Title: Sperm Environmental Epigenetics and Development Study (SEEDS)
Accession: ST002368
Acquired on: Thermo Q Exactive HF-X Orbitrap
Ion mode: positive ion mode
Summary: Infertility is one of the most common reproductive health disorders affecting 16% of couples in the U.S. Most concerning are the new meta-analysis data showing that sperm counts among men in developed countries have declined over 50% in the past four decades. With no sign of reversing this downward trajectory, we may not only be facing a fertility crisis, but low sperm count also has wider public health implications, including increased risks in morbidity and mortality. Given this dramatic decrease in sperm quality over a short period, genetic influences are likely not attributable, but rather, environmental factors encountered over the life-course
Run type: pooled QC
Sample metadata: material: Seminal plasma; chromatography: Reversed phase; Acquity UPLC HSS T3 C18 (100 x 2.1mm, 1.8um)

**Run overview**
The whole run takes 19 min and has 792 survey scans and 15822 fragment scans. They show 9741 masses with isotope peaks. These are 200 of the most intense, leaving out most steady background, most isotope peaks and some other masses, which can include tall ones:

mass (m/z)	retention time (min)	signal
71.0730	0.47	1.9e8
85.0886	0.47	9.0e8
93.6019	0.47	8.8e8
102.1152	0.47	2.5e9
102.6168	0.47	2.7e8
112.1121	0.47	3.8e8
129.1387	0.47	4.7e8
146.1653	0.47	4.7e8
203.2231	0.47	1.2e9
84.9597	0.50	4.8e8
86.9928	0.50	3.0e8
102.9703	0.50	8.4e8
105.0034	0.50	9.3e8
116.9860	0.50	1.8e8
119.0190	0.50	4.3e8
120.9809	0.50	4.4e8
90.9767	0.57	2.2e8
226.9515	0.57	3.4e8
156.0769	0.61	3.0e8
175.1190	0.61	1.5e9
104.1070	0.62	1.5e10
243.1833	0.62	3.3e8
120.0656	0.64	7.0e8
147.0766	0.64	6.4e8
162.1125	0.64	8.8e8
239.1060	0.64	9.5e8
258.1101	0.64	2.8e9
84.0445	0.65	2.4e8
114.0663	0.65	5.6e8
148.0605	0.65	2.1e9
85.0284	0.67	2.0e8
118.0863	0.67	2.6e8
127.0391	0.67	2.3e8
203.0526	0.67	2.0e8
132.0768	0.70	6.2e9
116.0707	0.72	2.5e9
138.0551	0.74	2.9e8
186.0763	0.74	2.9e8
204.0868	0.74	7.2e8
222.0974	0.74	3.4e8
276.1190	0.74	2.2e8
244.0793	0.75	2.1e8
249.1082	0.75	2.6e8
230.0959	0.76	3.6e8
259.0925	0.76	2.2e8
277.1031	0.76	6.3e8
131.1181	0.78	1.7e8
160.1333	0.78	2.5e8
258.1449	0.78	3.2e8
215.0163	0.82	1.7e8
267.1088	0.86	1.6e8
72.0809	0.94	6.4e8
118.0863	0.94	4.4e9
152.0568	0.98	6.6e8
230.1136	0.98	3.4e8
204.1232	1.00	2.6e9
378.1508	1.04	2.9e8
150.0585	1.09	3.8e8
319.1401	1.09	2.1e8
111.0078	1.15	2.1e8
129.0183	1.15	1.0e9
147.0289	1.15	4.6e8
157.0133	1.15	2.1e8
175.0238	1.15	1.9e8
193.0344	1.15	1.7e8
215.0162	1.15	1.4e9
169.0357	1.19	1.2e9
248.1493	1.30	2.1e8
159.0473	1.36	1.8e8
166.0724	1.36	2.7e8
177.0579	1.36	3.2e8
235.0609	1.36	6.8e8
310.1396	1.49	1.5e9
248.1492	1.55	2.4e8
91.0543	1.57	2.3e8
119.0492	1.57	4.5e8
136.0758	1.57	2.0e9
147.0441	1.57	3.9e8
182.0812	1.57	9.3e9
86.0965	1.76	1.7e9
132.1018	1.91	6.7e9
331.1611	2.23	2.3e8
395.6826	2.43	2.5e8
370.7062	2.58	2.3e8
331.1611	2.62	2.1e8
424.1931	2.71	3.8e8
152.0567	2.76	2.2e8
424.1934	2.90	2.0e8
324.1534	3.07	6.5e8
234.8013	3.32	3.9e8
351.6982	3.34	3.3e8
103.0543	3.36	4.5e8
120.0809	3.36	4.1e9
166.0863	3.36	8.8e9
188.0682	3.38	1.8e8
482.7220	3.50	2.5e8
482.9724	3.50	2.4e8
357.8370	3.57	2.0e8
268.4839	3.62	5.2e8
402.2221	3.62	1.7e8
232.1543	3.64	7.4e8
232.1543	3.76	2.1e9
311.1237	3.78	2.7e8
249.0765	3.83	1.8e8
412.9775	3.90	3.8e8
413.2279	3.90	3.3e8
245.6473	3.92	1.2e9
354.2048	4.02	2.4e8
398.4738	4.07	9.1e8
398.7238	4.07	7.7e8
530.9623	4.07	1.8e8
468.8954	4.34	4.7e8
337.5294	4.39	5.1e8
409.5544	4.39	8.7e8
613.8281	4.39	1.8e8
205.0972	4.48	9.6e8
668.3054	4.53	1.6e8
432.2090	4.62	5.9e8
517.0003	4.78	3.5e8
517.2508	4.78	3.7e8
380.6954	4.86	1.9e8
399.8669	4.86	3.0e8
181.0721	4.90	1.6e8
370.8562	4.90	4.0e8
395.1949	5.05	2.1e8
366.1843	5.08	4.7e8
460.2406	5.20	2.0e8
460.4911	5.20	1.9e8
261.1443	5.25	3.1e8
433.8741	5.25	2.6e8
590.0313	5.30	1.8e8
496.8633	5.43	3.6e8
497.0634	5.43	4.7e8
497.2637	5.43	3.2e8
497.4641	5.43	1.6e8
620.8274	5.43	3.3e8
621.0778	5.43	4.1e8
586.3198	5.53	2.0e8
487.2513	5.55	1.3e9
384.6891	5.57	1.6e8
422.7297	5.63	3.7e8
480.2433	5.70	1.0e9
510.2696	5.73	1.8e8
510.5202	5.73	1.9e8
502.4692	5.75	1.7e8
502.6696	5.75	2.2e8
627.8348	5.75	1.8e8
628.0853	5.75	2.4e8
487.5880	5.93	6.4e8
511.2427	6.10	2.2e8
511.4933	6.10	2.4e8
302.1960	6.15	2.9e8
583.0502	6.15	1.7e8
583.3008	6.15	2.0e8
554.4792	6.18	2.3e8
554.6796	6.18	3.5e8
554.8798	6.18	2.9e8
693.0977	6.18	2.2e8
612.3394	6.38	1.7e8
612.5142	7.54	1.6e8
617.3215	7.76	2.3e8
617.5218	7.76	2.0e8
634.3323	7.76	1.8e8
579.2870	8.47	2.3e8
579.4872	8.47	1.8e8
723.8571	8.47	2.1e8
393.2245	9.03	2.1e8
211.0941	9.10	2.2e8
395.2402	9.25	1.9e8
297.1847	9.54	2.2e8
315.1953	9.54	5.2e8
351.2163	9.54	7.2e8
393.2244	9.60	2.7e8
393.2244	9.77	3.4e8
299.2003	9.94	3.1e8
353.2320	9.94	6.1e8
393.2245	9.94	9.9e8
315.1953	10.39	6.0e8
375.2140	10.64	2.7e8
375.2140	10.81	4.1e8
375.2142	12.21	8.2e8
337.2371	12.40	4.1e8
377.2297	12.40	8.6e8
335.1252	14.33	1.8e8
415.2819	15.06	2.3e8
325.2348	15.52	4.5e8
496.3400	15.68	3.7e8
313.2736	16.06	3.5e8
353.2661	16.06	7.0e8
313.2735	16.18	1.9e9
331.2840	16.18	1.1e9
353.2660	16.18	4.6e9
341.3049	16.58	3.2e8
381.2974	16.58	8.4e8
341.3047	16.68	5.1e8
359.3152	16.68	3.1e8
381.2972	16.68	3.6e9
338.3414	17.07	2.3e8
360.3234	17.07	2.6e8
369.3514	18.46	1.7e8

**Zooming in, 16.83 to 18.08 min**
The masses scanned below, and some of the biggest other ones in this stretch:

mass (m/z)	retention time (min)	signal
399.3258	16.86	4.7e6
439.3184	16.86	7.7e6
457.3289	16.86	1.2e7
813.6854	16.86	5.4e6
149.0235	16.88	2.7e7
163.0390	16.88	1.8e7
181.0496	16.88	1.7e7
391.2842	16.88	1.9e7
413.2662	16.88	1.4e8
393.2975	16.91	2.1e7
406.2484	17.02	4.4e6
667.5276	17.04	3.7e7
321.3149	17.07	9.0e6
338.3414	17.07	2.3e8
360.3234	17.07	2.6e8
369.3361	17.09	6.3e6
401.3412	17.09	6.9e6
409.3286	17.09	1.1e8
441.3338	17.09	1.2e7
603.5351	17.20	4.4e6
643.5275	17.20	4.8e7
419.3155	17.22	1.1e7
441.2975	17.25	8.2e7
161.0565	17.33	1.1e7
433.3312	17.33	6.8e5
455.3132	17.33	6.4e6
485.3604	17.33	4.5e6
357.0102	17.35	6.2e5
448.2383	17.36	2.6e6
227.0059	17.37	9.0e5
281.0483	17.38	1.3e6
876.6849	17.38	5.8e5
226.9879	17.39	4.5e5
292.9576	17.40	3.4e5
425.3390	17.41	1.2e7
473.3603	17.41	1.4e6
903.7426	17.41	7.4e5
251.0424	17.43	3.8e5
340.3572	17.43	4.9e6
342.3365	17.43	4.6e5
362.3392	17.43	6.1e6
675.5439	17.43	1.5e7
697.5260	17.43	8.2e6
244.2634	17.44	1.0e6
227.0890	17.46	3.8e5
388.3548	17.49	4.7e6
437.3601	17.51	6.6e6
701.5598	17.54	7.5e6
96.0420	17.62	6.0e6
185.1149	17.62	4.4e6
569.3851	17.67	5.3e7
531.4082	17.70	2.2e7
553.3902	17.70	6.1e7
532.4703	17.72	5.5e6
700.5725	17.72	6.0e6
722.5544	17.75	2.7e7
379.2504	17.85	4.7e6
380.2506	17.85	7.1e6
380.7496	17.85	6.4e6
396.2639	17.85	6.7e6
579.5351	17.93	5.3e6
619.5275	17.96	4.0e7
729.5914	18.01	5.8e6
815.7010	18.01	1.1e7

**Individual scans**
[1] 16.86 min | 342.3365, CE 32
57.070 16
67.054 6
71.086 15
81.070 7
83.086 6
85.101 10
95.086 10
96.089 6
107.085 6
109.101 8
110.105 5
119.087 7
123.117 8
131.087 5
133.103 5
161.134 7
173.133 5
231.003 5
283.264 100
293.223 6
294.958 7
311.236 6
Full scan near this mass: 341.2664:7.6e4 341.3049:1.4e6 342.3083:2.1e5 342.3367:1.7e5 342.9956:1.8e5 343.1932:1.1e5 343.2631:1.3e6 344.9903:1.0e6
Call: Tentatively hexadecanoylcholine, CCCCCCCCCCCCCCCC(=O)OCC[N+](C)(C)C or a related isomer (C21H44NO2, [M]+). (p = 0.51) Class: Organonitrogen compounds. The spectrum may be mixed.
Peak assignments:
283.264 = C18H35O2+ loss of C3H9N
123.117 = C9H15+
119.087 = C9H11+
109.101 = C8H13+
107.085 = C8H11+
95.086 = C7H11+
85.101 = C6H13+
83.086 = C6H11+
81.070 = C6H9+
71.086 = C5H11+
67.054 = C5H7+
57.070 = C4H9+
Possible structures for C21H44NO2 [M]+ (probability):
hexadecanoylcholine, CCCCCCCCCCCCCCCC(=O)OCC[N+](C)(C)C (50%)
not listed (50%)

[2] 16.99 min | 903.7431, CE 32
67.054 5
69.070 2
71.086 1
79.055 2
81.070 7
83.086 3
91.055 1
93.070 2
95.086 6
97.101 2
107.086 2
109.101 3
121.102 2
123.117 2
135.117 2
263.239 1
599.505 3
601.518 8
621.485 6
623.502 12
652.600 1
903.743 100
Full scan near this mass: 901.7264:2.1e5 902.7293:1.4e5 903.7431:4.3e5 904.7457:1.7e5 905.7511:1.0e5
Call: Likely formula C57H100O6 ([M+Na]+, ion C57H100NaO6+). (p = 0.95).
Peak assignments:
903.743 = precursor
621.485 = C39H66NaO4+
599.505 = C39H67O4+
135.117 = C10H15+
123.117 = C9H15+
121.102 = C9H13+
109.101 = C8H13+
107.086 = C8H11+
97.101 = C7H13+
95.086 = C7H11+
93.070 = C7H9+
91.055 = C7H7+
83.086 = C6H11+
81.070 = C6H9+
79.055 = C6H7+
71.086 = C5H11+
69.070 = C5H9+
67.054 = C5H7+

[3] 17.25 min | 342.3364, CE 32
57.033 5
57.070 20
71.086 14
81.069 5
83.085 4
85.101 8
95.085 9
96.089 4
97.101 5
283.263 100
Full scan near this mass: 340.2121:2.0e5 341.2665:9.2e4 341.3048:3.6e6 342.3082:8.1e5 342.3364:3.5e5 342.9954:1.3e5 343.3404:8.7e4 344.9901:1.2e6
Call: Likely formula C21H44NO2 ([M]+, ion C21H44NO2+). (p = 0.93).
Peak assignments:
283.263 = C18H35O2+ loss of C3H9N
97.101 = C7H13+
95.085 = C7H11+
85.101 = C6H13+
83.085 = C6H11+
81.069 = C6H9+
71.086 = C5H11+
57.070 = C4H9+
57.033 = C3H5O+
Possible structures for C21H44NO2 [M]+ (probability):
hexadecanoylcholine, CCCCCCCCCCCCCCCC(=O)OCC[N+](C)(C)C (53%)
not listed (47%)

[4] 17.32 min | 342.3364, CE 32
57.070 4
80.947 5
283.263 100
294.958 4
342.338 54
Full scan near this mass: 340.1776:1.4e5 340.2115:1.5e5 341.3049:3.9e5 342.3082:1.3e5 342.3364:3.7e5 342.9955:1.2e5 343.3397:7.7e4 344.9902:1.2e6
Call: Likely formula C21H44NO2 ([M]+, ion C21H44NO2+). (p = 0.93). Class: Organonitrogen compounds.
Peak assignments:
342.338 = precursor
283.263 = C18H35O2+ loss of C3H9N
57.070 = C4H9+
Possible structures for C21H44NO2 [M]+ (probability):
hexadecanoylcholine, CCCCCCCCCCCCCCCC(=O)OCC[N+](C)(C)C (53%)
not listed (47%)

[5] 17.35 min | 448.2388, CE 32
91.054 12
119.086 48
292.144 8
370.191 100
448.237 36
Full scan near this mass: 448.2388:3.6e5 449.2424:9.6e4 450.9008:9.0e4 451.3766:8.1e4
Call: Level 3: C30H29N3O | [M+H]+ | 2-(2H-Benzotriazol-2-yl)-4,6-bis(1-methyl-1-phenylethyl)phenol or isomer | CC(C)(c1ccccc1)c1cc(-n2nc3ccccc3n2)c(O)c(C(C)(C)c2ccccc2)c1.
Peak assignments:
448.237 = precursor
370.191 = C24H24N3O+ loss of C6H6
292.144 = C18H18N3O+
119.086 = C9H11+
91.054 = C7H7+

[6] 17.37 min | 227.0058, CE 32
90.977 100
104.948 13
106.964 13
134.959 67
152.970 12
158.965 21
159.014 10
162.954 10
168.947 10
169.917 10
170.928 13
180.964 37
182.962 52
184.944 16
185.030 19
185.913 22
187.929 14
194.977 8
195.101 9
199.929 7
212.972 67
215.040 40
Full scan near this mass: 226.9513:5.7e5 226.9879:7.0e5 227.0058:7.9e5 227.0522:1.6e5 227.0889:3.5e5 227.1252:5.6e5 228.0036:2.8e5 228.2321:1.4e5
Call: Likely inorganic or metal-containing ion. (p = 0.80) The spectrum may be mixed.

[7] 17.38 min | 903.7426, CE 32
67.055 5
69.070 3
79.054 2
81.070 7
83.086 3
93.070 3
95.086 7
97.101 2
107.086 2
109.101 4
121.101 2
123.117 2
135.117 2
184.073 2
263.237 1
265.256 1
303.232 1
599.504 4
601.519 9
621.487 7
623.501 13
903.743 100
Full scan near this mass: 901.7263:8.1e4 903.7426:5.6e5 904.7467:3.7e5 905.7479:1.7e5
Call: Likely formula C57H100O6 ([M+Na]+, ion C57H100NaO6+). (p = 0.95). Class: Glycerolipids.
Peak assignments:
903.743 = precursor
623.501 = C39H68NaO4+
599.504 = C39H67O4+
303.232 = C20H31O2+
263.237 = C18H31O+
135.117 = C10H15+
123.117 = C9H15+
121.101 = C9H13+
109.101 = C8H13+
107.086 = C8H11+
97.101 = C7H13+
95.086 = C7H11+
93.070 = C7H9+
83.086 = C6H11+
81.070 = C6H9+
79.054 = C6H7+
69.070 = C5H9+
67.055 = C5H7+

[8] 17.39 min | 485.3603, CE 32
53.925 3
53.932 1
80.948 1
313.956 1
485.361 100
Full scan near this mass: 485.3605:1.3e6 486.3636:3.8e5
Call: Tentative composition C29H50NaO4+. Another ion of the same compound would help confirm this.

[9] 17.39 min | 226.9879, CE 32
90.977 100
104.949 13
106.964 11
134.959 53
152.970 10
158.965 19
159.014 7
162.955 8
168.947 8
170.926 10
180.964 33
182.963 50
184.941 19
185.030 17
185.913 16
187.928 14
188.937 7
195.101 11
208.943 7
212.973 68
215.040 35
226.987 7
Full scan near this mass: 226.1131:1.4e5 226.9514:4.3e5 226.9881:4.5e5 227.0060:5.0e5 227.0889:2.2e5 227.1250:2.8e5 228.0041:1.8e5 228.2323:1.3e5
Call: Likely inorganic or metal-containing ion. (p = 0.80) The spectrum may be mixed.

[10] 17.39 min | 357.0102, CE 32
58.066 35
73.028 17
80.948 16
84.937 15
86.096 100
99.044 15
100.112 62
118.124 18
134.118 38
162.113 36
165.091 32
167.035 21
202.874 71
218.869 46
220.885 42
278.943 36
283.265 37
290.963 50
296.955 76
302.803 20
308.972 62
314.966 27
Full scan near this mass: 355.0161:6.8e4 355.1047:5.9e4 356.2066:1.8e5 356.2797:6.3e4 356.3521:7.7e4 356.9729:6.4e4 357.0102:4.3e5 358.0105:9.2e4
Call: Likely inorganic or metal-containing ion. (p = 0.80)

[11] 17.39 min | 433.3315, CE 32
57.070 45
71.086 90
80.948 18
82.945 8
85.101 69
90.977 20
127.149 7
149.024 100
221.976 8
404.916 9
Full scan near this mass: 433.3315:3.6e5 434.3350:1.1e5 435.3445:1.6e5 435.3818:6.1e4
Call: Likely formula C27H44O4 ([M+H]+, ion C27H45O4+). (p = 0.90).
Peak assignments:
149.024 = C8H5O3+
127.149 = C9H19+
85.101 = C6H13+
71.086 = C5H11+
57.070 = C4H9+
Possible structures for C27H44O4 [M+H]+ (probability):
CC(C)CCCCCCCOC(=O)c1ccccc1C(=O)OCCCCCCC(C)C (14%)
2-O-decyl 1-O-nonyl benzene-1,2-dicarboxylate, CCCCCCCCCCOC(=O)c1ccccc1C(=O)OCCCCCCCCC (9%)
not listed (77%)

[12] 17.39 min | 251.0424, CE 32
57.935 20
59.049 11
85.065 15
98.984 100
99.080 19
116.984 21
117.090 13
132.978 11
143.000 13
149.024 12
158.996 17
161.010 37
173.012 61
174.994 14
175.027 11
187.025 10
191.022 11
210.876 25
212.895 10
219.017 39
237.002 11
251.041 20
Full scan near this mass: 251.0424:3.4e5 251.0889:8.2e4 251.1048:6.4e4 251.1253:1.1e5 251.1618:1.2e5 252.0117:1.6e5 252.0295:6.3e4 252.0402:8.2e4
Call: Neutral losses: CH4O to 219.017. Low-mass fragments fit 99.080 C6H11O+, 85.065 C5H9O+, 59.049 C3H7O+. The spectrum may be mixed.

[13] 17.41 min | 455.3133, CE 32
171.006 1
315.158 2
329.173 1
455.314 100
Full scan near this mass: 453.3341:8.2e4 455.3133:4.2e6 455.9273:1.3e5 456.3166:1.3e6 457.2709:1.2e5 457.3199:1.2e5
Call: Elutes with scan 11, and together they fit one molecule, C27H44O4, as [M+H]+ there and [M+Na]+ here. So this ion is probably C27H44NaO4+.
Peak assignments:
455.314 = precursor
329.173 = C18H26NaO4+
315.158 = C17H24NaO4+
Possible structures for C27H44O4 [M+Na]+ (probability):
2-O-decyl 1-O-nonyl benzene-1,2-dicarboxylate, CCCCCCCCCCOC(=O)c1ccccc1C(=O)OCCCCCCCCC (29%)
CC(C)CCCCCCCOC(=O)c1ccccc1C(=O)OCCCCCCC(C)C (9%)
2-O-(8-methylnonyl) 1-O-nonyl benzene-1,2-dicarboxylate, CCCCCCCCCOC(=O)c1ccccc1C(=O)OCCCCCCCC(C)C (8%)
1-O-decyl 2-O-(7-methyloctyl) benzene-1,2-dicarboxylate, CCCCCCCCCCOC(=O)c1ccccc1C(=O)OCCCCCCC(C)C (5%)
not listed (49%)

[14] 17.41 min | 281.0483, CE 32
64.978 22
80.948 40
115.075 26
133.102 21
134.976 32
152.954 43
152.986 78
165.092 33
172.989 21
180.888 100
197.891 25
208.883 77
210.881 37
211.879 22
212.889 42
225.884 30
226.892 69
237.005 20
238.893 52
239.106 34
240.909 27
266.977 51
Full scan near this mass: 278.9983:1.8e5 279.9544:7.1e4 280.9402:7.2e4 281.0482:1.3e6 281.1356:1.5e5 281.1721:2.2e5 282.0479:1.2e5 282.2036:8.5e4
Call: Likely inorganic or metal-containing ion. (p = 0.80)

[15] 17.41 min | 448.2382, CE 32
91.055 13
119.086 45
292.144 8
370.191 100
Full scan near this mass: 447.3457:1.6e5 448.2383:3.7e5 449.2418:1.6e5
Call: Tentative: 2-(2H-Benzotriazol-2-yl)-4,6-bis(1-methyl-1-phenylethyl)phenol (C30H29N3O, [M+H]+), CC(C)(c1ccccc1)c1cc(-n2nc3ccccc3n2)c(O)c(C(C)(C)c2ccccc2)c1, or a close isomer.
Peak assignments:
370.191 = C24H24N3O+ loss of C6H6
292.144 = C18H18N3O+
119.086 = C9H11+
91.055 = C7H7+

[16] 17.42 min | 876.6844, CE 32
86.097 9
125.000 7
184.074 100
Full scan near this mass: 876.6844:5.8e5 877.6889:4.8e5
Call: [M+H]+ of PC O-44:6, C52H94NO7P. (p = 0.98).
Peak assignments:
184.074 = C5H15NO4P+
125.000 = C2H6O4P+
86.097 = C5H12N+

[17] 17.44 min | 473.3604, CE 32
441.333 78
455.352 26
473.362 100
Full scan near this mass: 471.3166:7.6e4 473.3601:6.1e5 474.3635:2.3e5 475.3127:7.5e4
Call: Tentative composition C28H50NaO4+. (p = 0.51).
Peak assignments:
473.362 = precursor
441.333 = C27H46NaO3+ loss of CH4O

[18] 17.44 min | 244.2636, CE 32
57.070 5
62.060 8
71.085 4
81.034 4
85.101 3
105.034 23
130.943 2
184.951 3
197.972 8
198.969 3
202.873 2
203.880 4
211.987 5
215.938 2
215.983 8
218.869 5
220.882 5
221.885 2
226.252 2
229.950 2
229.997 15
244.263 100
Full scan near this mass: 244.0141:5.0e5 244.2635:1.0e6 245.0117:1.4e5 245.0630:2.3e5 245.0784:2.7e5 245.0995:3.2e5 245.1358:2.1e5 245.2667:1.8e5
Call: Likely formula C15H33NO ([M+H]+, ion C15H34NO+). The spectrum may be mixed.

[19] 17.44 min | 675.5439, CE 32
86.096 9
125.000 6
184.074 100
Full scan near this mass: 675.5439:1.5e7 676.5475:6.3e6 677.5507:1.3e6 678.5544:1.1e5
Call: Level 3: SM 32:1;O2 | C37H75N2O6P | [M+H]+. Sum composition; the individual chains are not resolved.
Peak assignments:
184.074 = C5H15NO4P+
125.000 = C2H6O4P+
86.096 = C5H12N+

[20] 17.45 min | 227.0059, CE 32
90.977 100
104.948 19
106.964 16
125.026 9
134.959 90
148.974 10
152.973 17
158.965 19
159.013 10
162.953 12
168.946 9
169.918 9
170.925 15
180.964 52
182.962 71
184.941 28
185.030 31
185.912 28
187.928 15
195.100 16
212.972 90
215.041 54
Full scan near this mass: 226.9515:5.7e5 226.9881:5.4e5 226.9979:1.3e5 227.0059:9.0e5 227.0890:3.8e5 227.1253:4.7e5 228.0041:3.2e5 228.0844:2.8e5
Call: Likely inorganic or metal-containing ion. (p = 0.80) The spectrum may be mixed.

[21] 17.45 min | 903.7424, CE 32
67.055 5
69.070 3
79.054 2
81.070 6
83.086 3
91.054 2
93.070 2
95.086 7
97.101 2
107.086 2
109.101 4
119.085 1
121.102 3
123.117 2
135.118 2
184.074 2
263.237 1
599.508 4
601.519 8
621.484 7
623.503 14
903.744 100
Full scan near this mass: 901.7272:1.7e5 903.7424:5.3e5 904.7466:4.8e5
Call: Likely formula C57H100O6 ([M+Na]+, ion C57H100NaO6+). (p = 0.91). Class: Glycerolipids. A better scan would help confirm this.
Peak assignments:
903.744 = precursor
621.484 = C39H66NaO4+
263.237 = C18H31O+
135.118 = C10H15+
123.117 = C9H15+
121.102 = C9H13+
119.085 = C9H11+
109.101 = C8H13+
107.086 = C8H11+
97.101 = C7H13+
95.086 = C7H11+
93.070 = C7H9+
91.054 = C7H7+
83.086 = C6H11+
81.070 = C6H9+
79.054 = C6H7+
69.070 = C5H9+
67.055 = C5H7+

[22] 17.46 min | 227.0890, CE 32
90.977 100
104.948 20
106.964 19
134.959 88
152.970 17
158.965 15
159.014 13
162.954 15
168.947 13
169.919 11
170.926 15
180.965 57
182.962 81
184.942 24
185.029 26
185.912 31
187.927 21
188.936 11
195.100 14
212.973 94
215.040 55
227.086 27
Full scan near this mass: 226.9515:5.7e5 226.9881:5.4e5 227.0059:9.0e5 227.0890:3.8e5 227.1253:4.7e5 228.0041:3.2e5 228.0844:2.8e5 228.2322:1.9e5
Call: Likely inorganic or metal-containing ion. (p = 0.80) The spectrum may be mixed.

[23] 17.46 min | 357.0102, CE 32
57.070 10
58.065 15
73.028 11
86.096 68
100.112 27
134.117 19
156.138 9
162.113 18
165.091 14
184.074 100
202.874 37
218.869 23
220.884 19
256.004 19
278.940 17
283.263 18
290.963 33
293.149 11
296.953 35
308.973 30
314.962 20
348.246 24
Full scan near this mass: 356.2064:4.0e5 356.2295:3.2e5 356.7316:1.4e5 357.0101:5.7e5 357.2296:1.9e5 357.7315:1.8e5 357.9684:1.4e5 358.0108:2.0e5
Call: Likely inorganic or metal-containing ion. A better scan would help confirm this. (p = 0.78) The spectrum may be mixed.

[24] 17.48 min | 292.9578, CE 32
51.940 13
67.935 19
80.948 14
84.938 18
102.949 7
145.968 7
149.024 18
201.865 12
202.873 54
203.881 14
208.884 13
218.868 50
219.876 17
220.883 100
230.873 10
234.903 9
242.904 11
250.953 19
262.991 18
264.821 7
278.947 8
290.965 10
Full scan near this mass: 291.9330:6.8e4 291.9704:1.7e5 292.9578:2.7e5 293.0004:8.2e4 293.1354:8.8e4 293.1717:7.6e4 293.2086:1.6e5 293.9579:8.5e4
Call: Likely inorganic or metal-containing ion. (p = 0.80) The spectrum may be mixed.

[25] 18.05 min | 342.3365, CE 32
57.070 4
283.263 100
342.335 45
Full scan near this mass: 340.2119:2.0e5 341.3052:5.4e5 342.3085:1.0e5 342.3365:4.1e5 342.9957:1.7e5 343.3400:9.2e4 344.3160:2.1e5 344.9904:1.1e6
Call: Likely formula C21H44NO2 ([M]+, ion C21H44NO2+). (p = 0.94).
Peak assignments:
342.335 = precursor
283.263 = C18H35O2+ loss of C3H9N
57.070 = C4H9+
Possible structures for C21H44NO2 [M]+ (probability):
hexadecanoylcholine, CCCCCCCCCCCCCCCC(=O)OCC[N+](C)(C)C (54%)
not listed (46%)

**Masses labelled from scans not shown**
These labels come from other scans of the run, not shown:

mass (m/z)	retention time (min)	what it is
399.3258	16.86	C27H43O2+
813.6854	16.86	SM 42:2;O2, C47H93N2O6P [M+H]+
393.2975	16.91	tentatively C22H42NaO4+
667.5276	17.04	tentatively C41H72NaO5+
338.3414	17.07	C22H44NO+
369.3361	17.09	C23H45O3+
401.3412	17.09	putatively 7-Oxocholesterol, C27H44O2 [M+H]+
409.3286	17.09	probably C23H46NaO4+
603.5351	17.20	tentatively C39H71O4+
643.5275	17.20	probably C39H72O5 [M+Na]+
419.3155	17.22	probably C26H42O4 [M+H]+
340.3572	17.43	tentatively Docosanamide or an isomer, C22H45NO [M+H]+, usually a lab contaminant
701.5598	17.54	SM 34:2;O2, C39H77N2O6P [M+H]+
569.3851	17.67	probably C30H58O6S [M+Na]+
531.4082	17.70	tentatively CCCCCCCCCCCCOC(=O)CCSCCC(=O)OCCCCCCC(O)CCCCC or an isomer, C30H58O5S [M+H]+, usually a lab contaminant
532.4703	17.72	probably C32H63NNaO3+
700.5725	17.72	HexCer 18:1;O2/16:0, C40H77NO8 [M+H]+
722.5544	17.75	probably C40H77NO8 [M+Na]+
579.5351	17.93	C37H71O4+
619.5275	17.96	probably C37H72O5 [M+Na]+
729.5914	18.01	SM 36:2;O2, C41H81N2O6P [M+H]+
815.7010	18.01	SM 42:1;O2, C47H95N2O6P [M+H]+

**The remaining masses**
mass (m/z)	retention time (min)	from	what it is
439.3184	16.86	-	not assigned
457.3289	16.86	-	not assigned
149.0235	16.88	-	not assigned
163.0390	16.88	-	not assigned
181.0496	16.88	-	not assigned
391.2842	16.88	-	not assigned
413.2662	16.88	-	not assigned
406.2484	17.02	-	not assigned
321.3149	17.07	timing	probably [M+H-NH3]+ of the molecule that gives 338.3414 (C22H43NO)
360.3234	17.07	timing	probably [M+Na]+ of the molecule that gives 338.3414 (C22H43NO)
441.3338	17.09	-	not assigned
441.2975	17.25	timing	probably [M+Na]+ of the molecule that gives 419.3155 (C26H42O4)
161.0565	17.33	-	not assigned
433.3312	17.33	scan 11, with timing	probably [M+H]+ of the molecule that gives 455.3132 (C27H44O4)
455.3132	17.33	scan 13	probably C27H44O4 [M+Na]+
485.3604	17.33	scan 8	tentatively C29H50NaO4+
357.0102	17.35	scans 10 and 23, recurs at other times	probably an inorganic or metal-containing ion (perhaps background, or a peak's tail)
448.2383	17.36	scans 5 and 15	tentatively 2-(2H-Benzotriazol-2-yl)-4,6-bis(1-methyl-1-phenylethyl)phenol or an isomer, C30H29N3O [M+H]+, usually a lab contaminant
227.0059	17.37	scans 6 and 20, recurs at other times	probably an inorganic or metal-containing ion (perhaps background, or a peak's tail)
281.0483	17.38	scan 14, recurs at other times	probably an inorganic or metal-containing ion (perhaps background, or a peak's tail)
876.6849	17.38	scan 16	PC O-44:6, C52H94NO7P [M+H]+
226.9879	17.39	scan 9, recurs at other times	probably an inorganic or metal-containing ion (perhaps background, or a peak's tail)
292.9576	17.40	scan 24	probably an inorganic or metal-containing ion
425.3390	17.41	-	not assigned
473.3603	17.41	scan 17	tentatively C28H50NaO4+
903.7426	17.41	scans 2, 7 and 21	probably C57H100O6 [M+Na]+
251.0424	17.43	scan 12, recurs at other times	not assigned (perhaps background, or a peak's tail)
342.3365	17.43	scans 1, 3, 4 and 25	tentatively hexadecanoylcholine or an isomer, C21H44NO2 [M]+ (the spectrum may be mixed)
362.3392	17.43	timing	probably [M+Na]+ of the molecule that gives 340.3572 (tentatively Docosanamide or an isomer), usually a lab contaminant
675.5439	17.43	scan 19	SM 32:1;O2, C37H75N2O6P [M+H]+
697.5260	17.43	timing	probably [M+Na]+ of the molecule that gives 675.5439 (SM 32:1;O2)
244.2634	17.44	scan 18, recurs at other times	probably C15H33NO [M+H]+ (the spectrum may be mixed) (perhaps background, or a peak's tail)
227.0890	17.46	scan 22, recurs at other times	probably an inorganic or metal-containing ion (perhaps background, or a peak's tail)
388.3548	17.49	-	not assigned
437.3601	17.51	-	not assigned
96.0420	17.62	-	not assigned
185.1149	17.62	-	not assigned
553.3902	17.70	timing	probably [M+Na]+ of the molecule that gives 531.4082 (tentatively CCCCCCCCCCCCOC(=O)CCSCCC(=O)OCCCCCCC(O)CCCCC or an isomer), usually a lab contaminant
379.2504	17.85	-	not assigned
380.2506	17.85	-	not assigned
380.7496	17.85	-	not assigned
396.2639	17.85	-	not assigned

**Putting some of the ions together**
- At 17.07 min, 3 masses probably come from one molecule, C22H43NO: 338.3414 [M+H]+, 360.3234 [M+Na]+ and 321.3149 [M+H-NH3]+.
- At 17.22 min, 2 masses probably come from one molecule, C26H42O4: 419.3155 [M+H]+ and 441.2975 [M+Na]+.
- At 17.33 min, 2 masses probably come from one molecule, C27H44O4: 455.3132 [M+Na]+ and 433.3312 [M+H]+.
- At 17.43 min, 2 masses probably come from one molecule, SM 32:1;O2 (C37H75N2O6P): 675.5439 [M+H]+ and 697.5260 [M+Na]+.
- At 17.43 min, 2 masses probably come from one molecule, tentatively Docosanamide or an isomer (C22H45NO), usually a lab contaminant: 340.3572 [M+H]+ and 362.3392 [M+Na]+.
- At 17.70 min, 2 masses probably come from one molecule, tentatively CCCCCCCCCCCCOC(=O)CCSCCC(=O)OCCCCCCC(O)CCCCC or an isomer (C30H58O5S), usually a lab contaminant: 531.4082 [M+H]+ and 553.3902 [M+Na]+.